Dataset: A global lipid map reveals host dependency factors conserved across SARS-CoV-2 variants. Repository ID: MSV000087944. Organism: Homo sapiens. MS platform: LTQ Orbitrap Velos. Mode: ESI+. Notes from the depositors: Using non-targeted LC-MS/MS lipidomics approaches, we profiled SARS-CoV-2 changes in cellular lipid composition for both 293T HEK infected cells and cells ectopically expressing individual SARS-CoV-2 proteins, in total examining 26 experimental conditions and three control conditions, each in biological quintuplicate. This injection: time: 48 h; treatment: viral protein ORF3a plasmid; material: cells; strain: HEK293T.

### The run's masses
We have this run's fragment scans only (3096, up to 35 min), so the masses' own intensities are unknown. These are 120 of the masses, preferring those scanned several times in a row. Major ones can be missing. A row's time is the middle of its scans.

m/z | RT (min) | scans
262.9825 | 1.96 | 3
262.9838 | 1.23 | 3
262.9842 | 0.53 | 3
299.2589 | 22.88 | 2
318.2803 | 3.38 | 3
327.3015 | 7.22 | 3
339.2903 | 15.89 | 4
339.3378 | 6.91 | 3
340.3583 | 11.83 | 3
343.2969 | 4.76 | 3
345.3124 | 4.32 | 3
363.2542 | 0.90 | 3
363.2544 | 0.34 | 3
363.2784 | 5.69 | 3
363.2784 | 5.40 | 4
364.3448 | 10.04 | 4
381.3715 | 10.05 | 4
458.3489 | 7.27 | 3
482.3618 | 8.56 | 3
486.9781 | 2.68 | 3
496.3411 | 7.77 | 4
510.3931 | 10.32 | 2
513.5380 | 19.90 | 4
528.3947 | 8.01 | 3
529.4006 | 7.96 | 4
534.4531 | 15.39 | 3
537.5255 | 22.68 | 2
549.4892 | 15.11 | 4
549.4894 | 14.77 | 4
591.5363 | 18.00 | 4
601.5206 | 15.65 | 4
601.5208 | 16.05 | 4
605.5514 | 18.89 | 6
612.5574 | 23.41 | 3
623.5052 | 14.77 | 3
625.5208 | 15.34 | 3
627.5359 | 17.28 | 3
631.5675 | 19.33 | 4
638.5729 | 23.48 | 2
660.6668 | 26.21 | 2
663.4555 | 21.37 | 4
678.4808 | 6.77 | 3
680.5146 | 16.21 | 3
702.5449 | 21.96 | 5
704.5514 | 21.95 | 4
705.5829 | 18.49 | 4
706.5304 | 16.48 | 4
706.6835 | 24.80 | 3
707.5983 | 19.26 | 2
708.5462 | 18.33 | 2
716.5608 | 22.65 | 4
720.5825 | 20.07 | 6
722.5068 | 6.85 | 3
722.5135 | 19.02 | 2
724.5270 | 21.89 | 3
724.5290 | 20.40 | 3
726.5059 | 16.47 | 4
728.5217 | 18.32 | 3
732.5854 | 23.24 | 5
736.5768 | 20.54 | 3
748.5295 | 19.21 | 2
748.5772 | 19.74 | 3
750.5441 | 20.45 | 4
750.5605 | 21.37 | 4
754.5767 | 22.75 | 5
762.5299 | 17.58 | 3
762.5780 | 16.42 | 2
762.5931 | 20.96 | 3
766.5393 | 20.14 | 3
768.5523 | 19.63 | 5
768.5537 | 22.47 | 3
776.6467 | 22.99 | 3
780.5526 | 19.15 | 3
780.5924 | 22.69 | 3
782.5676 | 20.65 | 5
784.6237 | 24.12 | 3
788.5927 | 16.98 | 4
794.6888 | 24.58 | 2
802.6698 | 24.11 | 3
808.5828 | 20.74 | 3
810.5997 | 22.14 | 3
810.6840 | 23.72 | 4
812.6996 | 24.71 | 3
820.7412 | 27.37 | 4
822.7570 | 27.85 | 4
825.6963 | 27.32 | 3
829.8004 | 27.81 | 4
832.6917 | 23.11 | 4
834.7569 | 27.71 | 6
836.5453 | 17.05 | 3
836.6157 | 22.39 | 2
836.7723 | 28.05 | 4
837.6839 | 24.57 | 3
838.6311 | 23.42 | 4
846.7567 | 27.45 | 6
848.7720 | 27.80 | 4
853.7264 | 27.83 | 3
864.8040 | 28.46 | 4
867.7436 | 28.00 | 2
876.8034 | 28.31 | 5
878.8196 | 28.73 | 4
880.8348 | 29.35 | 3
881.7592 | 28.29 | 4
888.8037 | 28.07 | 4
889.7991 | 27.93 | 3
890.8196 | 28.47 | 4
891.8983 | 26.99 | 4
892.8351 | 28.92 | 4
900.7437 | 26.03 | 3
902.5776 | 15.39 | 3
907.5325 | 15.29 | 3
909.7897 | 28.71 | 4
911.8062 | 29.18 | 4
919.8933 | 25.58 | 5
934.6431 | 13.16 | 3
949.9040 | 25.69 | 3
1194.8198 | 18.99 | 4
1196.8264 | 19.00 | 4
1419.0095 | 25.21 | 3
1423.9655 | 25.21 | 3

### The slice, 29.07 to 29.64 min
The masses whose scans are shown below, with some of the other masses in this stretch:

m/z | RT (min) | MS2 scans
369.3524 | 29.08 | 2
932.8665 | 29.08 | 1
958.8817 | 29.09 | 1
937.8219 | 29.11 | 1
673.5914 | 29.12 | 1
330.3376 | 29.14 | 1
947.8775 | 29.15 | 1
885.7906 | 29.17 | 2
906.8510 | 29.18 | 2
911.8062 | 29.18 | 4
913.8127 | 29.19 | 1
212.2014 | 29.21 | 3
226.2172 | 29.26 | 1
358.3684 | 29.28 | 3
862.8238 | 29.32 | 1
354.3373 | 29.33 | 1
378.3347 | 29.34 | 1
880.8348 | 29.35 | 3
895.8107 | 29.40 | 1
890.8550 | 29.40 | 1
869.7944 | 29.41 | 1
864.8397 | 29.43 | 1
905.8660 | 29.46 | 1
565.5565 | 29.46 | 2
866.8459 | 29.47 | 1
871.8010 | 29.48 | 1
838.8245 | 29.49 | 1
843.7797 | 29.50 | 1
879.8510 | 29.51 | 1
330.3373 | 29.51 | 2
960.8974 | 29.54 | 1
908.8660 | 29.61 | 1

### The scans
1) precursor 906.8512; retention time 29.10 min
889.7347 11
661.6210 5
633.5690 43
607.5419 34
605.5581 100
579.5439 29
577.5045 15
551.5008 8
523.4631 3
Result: The ion is C57H112NO6+. A better scan would help confirm this.

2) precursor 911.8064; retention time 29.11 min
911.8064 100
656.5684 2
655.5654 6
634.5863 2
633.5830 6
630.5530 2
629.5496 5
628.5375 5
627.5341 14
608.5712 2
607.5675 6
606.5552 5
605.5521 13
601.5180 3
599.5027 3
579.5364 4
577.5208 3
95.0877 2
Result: Likely formula C57H108O6 ([M+Na]+, ion C57H108NaO6+). (p = 0.86).
Annotated peaks:
  577.5208 C37H69O4+
  579.5364 C37H71O4+
  599.5027 C37H68NaO4+
  601.5180 C37H70NaO4+
  605.5521 C39H73O4+
  607.5675 C39H75O4+
  627.5341 C39H72NaO4+
  629.5496 C39H74NaO4+
  655.5654 C41H76NaO4+
  911.8064 C57H108NaO6+ precursor

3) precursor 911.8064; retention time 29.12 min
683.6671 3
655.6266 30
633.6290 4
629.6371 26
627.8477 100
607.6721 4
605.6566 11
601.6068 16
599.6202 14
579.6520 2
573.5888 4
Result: The ion is C57H108NaO6+. A better scan would help confirm this.

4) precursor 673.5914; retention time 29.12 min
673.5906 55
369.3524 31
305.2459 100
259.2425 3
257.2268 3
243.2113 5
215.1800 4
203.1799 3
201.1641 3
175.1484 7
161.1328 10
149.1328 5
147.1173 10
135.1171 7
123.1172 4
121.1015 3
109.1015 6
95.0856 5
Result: Likely formula C45H78O2 ([M+Na]+, ion C45H78NaO2+). (p = 0.97).
Annotated peaks:
  95.0856 C7H11+
  109.1015 C8H13+
  135.1171 C10H15+
  147.1173 C11H15+
  149.1328 C11H17+
  161.1328 C12H17+
  175.1484 C13H19+
  215.1800 C16H23+
  243.2113 C18H27+
  305.2459 C18H34NaO2+
  369.3524 C27H45+
  673.5906 C45H78NaO2+ precursor

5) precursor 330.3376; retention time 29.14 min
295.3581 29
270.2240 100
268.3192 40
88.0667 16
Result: The ion is C20H44NO2+. Much of the strong signal is not assigned to this ion.

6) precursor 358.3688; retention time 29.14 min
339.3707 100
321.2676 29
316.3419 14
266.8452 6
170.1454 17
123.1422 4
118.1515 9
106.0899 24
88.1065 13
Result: Tentative composition C22H48NO2+.

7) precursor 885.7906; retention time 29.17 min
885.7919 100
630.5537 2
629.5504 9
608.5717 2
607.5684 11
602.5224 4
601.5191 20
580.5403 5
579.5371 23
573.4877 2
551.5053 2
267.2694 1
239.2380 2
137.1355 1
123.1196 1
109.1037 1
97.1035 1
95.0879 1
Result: Likely formula C55H106O6 ([M+Na]+, ion C55H106NaO6+). (p = 0.99).
Annotated peaks:
  239.2380 C16H31O+
  267.2694 C18H35O+
  551.5053 C35H67O4+
  573.4877 C35H66NaO4+
  579.5371 C37H71O4+
  601.5191 C37H70NaO4+
  607.5684 C39H75O4+
  629.5504 C39H74NaO4+
  885.7919 C55H106NaO6+ precursor

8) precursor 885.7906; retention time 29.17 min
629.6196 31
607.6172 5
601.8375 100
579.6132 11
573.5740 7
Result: The ion is C55H106NaO6+. A better scan would help confirm this. Much of the strong signal is not assigned to this ion.

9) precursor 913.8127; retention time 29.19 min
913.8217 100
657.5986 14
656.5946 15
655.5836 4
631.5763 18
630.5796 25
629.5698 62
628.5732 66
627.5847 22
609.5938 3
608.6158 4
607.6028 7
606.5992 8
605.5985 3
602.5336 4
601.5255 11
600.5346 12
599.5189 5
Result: Tentative composition C57H108NaO6+. The selected precursor is its M+2 isotope peak.

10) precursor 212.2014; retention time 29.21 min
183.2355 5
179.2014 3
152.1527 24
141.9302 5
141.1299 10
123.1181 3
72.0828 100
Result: The ion is C13H26NO+. Much of the strong signal is not assigned to this ion.

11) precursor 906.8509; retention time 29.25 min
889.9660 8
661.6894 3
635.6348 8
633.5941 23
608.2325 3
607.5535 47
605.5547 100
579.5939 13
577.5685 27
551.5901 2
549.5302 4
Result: Elutes with scan 2, and together they fit one molecule, C57H108O6, as [M+Na]+ there and [M+NH4]+ here. That would make the ion C57H112NO6+.

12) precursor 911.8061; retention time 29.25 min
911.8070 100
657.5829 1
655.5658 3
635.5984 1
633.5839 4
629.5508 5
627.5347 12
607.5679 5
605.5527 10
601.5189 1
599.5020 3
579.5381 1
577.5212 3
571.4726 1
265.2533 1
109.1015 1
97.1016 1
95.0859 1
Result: Likely formula C57H108O6 ([M+Na]+, ion C57H108NaO6+). (p = 0.84). Likely class: Glycerolipids.
Annotated peaks:
  95.0859 C7H11+
  97.1016 C7H13+
  109.1015 C8H13+
  265.2533 C18H33O+
  571.4726 C35H64NaO4+
  577.5212 C37H69O4+
  579.5381 C37H71O4+
  599.5020 C37H68NaO4+
  605.5527 C39H73O4+
  607.5679 C39H75O4+
  627.5347 C39H72NaO4+
  633.5839 C41H77O4+
  655.5658 C41H76NaO4+
  911.8070 C57H108NaO6+ precursor

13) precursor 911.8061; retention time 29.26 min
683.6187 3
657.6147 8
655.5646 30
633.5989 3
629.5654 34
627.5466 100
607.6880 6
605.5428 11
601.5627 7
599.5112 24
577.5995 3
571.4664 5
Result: Tentative composition C57H108NaO6+. A better scan would help confirm this.

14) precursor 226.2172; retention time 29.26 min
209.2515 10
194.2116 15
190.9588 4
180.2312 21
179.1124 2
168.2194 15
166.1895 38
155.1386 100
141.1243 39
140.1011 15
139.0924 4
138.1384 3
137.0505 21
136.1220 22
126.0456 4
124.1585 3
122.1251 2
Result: Tentative composition C14H28NO+. A better scan would help confirm this. Much of the strong signal is not assigned to this ion.

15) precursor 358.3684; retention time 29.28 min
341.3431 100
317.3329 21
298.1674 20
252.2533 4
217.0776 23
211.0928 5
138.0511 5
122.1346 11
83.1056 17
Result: [M+NH4]+ of C22H44O2; a weak lead is behenic-acid, CCCCCCCCCCCCCCCCCCCCCC(=O)O or something close to it. (p = 0.53).
Annotated peaks:
  341.3431 C22H45O2+ loss of NH3

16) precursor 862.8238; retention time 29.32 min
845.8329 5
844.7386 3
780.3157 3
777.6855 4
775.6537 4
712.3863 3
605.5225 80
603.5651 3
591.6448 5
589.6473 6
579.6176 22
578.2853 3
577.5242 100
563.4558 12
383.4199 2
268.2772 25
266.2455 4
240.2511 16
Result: Tentative composition C55H108NO5+.

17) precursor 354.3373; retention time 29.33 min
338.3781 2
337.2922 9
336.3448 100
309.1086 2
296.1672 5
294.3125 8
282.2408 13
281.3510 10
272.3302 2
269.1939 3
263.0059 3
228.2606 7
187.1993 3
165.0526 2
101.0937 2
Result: Tentative composition C22H44NO2+. Much of the strong signal is not assigned to this ion.

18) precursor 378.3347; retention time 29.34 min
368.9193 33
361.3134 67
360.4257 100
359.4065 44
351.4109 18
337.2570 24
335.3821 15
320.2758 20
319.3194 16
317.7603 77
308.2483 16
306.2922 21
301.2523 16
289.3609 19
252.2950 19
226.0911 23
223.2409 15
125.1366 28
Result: The ion is C22H45NNaO2+. This ion alone may not settle the call. Much of the strong signal is not assigned to this ion.

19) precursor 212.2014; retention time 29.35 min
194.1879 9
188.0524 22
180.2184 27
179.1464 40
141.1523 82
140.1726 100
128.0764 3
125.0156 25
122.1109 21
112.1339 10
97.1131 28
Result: Tentative composition C13H26NO+. Much of the strong signal is not assigned to this ion.

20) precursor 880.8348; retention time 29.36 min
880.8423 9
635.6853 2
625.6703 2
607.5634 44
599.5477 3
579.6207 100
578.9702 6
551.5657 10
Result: Tentative composition C55H110NO6+.

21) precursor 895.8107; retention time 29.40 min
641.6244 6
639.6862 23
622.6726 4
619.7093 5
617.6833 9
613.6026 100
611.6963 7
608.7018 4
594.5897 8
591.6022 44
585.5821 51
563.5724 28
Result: Tentative composition C57H108NaO5+. This ion alone may not settle the call.

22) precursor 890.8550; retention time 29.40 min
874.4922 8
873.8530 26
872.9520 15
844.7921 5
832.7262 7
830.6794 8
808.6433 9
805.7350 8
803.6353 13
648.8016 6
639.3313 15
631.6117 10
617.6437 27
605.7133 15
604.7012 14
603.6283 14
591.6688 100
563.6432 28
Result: Tentative composition C57H112NO5+. A better scan would help confirm this.

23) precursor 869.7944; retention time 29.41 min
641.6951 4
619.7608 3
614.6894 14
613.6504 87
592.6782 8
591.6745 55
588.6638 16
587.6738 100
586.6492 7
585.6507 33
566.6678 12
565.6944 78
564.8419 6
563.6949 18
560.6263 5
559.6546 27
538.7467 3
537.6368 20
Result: Tentative composition C55H106NaO5+. This ion alone may not settle the call.

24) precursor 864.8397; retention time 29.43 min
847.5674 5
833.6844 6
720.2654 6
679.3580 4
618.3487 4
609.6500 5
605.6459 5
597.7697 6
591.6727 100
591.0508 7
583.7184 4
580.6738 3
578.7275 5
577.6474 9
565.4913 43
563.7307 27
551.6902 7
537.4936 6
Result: Tentative composition C55H110NO5+. A better scan would help confirm this.

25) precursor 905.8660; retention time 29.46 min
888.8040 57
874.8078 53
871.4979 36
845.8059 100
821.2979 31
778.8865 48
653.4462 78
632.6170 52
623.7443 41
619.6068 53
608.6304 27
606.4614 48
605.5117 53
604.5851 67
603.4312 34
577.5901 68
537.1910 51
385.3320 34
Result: Tentative composition C57H113N2O5+. This ion alone may not settle the call.

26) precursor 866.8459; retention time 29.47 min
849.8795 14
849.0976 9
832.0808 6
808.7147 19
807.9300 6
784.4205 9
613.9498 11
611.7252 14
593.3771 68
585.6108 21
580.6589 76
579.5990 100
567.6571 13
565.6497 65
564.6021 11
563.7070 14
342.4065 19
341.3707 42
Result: Tentative composition C55H110NO5+. The selected precursor is its M+2 isotope peak.

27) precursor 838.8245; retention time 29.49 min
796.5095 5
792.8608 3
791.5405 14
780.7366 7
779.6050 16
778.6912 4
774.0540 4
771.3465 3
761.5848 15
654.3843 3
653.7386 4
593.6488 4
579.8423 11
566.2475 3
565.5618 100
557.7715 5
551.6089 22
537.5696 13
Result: Tentative composition C53H108NO5+. A better scan would help confirm this.

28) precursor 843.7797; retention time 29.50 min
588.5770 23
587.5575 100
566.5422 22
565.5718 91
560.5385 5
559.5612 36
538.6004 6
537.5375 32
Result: Tentative composition C53H104NaO5+. This ion alone may not settle the call.

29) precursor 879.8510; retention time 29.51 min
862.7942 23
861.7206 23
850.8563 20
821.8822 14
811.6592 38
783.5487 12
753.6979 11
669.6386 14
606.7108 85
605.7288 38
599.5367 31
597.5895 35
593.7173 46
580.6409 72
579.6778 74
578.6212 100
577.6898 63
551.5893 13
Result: Tentative composition C55H111N2O5+. This ion alone may not settle the call.

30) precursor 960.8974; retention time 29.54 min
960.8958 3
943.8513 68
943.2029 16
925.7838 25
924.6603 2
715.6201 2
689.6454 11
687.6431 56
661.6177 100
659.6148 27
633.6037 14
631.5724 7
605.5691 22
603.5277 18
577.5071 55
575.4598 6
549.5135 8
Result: The ion is C61H118NO6+.

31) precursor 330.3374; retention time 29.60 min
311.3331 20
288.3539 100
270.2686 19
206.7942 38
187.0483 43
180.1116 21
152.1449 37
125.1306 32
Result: Tentative composition C20H44NO2+. Much of the strong signal is not assigned to this ion.

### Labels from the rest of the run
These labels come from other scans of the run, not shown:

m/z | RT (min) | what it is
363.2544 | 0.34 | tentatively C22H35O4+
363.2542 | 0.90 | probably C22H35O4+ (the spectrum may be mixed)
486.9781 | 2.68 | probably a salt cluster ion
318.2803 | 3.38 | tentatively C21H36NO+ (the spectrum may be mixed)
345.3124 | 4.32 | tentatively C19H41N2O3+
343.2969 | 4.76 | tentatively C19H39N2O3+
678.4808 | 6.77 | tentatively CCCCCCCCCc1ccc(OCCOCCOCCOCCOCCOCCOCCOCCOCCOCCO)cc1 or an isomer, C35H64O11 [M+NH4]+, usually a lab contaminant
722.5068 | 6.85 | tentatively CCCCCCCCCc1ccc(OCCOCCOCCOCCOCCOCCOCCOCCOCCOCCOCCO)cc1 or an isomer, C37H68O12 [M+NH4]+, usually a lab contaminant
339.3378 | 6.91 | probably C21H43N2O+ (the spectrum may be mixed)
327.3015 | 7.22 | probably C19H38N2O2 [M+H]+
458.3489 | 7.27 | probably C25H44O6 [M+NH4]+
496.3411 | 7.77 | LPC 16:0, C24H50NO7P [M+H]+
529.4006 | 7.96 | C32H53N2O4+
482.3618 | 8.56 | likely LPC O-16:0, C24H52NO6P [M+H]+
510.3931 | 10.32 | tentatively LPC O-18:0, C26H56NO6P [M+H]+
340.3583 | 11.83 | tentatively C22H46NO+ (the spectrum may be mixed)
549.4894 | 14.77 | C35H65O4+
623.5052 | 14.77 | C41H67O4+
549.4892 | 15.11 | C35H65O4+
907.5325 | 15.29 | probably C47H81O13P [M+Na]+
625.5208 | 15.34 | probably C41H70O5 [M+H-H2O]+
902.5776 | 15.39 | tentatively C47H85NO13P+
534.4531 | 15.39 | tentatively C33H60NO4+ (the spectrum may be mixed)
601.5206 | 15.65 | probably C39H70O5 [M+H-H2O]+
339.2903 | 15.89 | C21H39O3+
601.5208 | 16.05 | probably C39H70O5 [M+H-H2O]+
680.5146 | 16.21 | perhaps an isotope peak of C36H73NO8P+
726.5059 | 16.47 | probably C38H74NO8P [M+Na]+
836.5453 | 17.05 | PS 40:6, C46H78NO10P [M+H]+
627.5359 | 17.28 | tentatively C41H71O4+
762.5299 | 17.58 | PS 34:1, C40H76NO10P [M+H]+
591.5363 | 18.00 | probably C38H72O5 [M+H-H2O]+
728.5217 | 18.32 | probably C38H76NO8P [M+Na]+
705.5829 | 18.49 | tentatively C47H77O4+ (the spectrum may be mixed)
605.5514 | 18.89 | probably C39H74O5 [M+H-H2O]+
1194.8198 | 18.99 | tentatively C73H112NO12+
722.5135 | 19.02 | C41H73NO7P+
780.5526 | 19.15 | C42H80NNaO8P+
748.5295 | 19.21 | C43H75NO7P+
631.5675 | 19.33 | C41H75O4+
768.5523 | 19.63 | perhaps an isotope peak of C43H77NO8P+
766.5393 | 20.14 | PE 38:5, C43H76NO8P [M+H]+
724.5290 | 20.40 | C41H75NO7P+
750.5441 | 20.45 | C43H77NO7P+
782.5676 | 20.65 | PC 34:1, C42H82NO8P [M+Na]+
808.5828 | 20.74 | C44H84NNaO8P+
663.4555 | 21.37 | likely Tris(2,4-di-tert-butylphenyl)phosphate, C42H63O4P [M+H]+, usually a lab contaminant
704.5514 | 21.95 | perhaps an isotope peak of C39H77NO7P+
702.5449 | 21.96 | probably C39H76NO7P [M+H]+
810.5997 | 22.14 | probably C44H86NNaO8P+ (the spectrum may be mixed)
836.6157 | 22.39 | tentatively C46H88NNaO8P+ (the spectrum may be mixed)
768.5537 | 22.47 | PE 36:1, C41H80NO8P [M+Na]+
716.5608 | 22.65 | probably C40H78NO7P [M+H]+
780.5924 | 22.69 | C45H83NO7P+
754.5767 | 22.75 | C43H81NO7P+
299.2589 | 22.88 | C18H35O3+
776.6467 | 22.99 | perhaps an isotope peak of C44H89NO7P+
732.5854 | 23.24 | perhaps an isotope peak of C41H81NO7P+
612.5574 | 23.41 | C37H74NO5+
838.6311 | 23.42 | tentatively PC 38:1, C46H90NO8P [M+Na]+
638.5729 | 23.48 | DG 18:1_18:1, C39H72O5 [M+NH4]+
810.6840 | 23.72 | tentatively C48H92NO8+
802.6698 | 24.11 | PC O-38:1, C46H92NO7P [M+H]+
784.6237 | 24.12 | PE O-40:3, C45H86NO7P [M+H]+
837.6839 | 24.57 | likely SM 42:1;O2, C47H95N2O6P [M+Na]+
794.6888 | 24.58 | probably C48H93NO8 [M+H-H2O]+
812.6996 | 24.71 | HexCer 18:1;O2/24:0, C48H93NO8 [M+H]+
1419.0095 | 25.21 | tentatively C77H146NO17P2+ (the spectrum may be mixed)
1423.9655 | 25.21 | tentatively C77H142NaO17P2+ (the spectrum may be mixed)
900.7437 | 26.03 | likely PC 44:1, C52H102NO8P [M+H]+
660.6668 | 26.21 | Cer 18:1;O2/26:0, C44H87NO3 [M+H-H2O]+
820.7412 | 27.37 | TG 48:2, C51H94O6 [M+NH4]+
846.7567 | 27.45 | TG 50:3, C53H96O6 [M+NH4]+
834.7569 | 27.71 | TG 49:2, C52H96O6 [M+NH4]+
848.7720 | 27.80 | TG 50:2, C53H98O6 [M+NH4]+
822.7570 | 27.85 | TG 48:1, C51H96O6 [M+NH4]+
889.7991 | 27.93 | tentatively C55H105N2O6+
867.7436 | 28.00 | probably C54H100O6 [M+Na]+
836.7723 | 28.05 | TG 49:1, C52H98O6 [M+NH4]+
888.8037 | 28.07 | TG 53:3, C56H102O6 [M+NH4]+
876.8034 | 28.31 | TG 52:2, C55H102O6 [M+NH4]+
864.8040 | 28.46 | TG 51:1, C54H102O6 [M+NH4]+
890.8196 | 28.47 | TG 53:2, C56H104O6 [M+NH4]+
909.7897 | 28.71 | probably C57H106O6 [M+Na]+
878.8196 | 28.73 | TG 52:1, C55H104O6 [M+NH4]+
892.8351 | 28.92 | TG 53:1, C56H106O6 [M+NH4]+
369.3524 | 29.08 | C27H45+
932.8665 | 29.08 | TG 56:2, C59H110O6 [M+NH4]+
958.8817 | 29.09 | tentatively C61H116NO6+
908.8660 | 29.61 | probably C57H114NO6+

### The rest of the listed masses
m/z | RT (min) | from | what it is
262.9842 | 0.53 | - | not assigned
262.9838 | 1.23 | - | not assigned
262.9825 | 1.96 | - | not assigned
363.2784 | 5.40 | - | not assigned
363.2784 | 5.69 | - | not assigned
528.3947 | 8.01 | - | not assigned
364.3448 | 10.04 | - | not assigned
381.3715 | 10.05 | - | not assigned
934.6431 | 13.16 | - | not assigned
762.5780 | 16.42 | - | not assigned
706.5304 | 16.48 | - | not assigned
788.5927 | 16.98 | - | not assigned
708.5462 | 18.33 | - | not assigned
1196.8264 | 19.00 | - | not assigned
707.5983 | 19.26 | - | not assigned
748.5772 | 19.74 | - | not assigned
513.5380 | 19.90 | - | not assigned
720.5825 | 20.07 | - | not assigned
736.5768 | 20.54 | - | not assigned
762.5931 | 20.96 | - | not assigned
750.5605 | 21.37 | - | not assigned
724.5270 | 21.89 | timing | probably [M+Na]+ of the molecule that gives 702.5449 (C39H76NO7P)
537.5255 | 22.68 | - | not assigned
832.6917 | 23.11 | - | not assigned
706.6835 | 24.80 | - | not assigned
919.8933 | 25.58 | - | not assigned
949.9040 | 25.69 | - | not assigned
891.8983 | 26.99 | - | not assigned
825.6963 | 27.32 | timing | probably [M+Na]+ of the molecule that gives 820.7412 (TG 48:2)
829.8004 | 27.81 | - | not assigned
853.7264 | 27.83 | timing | probably [M+Na]+ of the molecule that gives 848.7720 (TG 50:2)
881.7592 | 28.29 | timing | probably [M+Na]+ of the molecule that gives 876.8034 (TG 52:2)
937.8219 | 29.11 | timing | probably [M+Na]+ of the molecule that gives 932.8665 (TG 56:2)
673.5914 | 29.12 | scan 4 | probably C45H78O2 [M+Na]+
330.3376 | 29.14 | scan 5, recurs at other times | probably C20H44NO2+ (the spectrum may be mixed) (perhaps background, or a peak's tail)
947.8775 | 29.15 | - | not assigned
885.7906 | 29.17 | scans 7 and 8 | probably C55H106O6 [M+Na]+
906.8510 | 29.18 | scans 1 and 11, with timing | probably [M+NH4]+ of the molecule that gives 911.8062 (C57H108O6)
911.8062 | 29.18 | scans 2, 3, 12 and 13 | probably C57H108O6 [M+Na]+
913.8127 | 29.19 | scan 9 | perhaps an isotope peak of C57H108NaO6+
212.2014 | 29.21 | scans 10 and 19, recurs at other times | probably C13H26NO+ (the spectrum may be mixed) (perhaps background, or a peak's tail)
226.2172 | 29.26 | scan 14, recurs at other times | tentatively C14H28NO+ (the spectrum may be mixed) (perhaps background, or a peak's tail)
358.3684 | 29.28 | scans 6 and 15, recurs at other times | tentatively behenic-acid or an isomer, C22H44O2 [M+NH4]+ (perhaps background, or a peak's tail)
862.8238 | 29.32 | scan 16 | tentatively C55H108NO5+
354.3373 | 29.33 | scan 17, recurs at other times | tentatively C22H44NO2+ (the spectrum may be mixed) (perhaps background, or a peak's tail)
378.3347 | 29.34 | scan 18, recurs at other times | probably C22H45NNaO2+ (the spectrum may be mixed) (perhaps background, or a peak's tail)
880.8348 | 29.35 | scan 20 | tentatively C55H110NO6+
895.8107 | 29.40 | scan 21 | tentatively C57H108NaO5+
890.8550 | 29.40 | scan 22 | tentatively C57H112NO5+
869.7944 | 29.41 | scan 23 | tentatively C55H106NaO5+
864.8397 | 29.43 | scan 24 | tentatively C55H110NO5+
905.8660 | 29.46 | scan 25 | tentatively C57H113N2O5+
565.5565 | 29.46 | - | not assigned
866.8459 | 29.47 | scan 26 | perhaps an isotope peak of C55H110NO5+
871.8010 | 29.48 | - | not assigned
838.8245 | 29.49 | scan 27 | tentatively C53H108NO5+
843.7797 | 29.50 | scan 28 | tentatively C53H104NaO5+
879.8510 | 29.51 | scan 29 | tentatively C55H111N2O5+
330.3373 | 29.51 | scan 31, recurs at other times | tentatively C20H44NO2+ (the spectrum may be mixed) (perhaps background, or a peak's tail)
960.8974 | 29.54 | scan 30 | probably C61H118NO6+

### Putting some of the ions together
- At 21.96 min, 2 masses probably come from one molecule, C39H76NO7P: 702.5449 [M+H]+ and 724.5270 [M+Na]+.
- At 27.37 min, 2 masses probably come from one molecule, TG 48:2 (C51H94O6): 820.7412 [M+NH4]+ and 825.6963 [M+Na]+.
- At 27.80 min, 2 masses probably come from one molecule, TG 50:2 (C53H98O6): 848.7720 [M+NH4]+ and 853.7264 [M+Na]+.
- At 28.31 min, 2 masses probably come from one molecule, TG 52:2 (C55H102O6): 876.8034 [M+NH4]+ and 881.7592 [M+Na]+.
- At 29.08 min, 2 masses probably come from one molecule, TG 56:2 (C59H110O6): 932.8665 [M+NH4]+ and 937.8219 [M+Na]+.
- At 29.18 min, 2 masses probably come from one molecule, C57H108O6: 911.8062 [M+Na]+ and 906.8510 [M+NH4]+.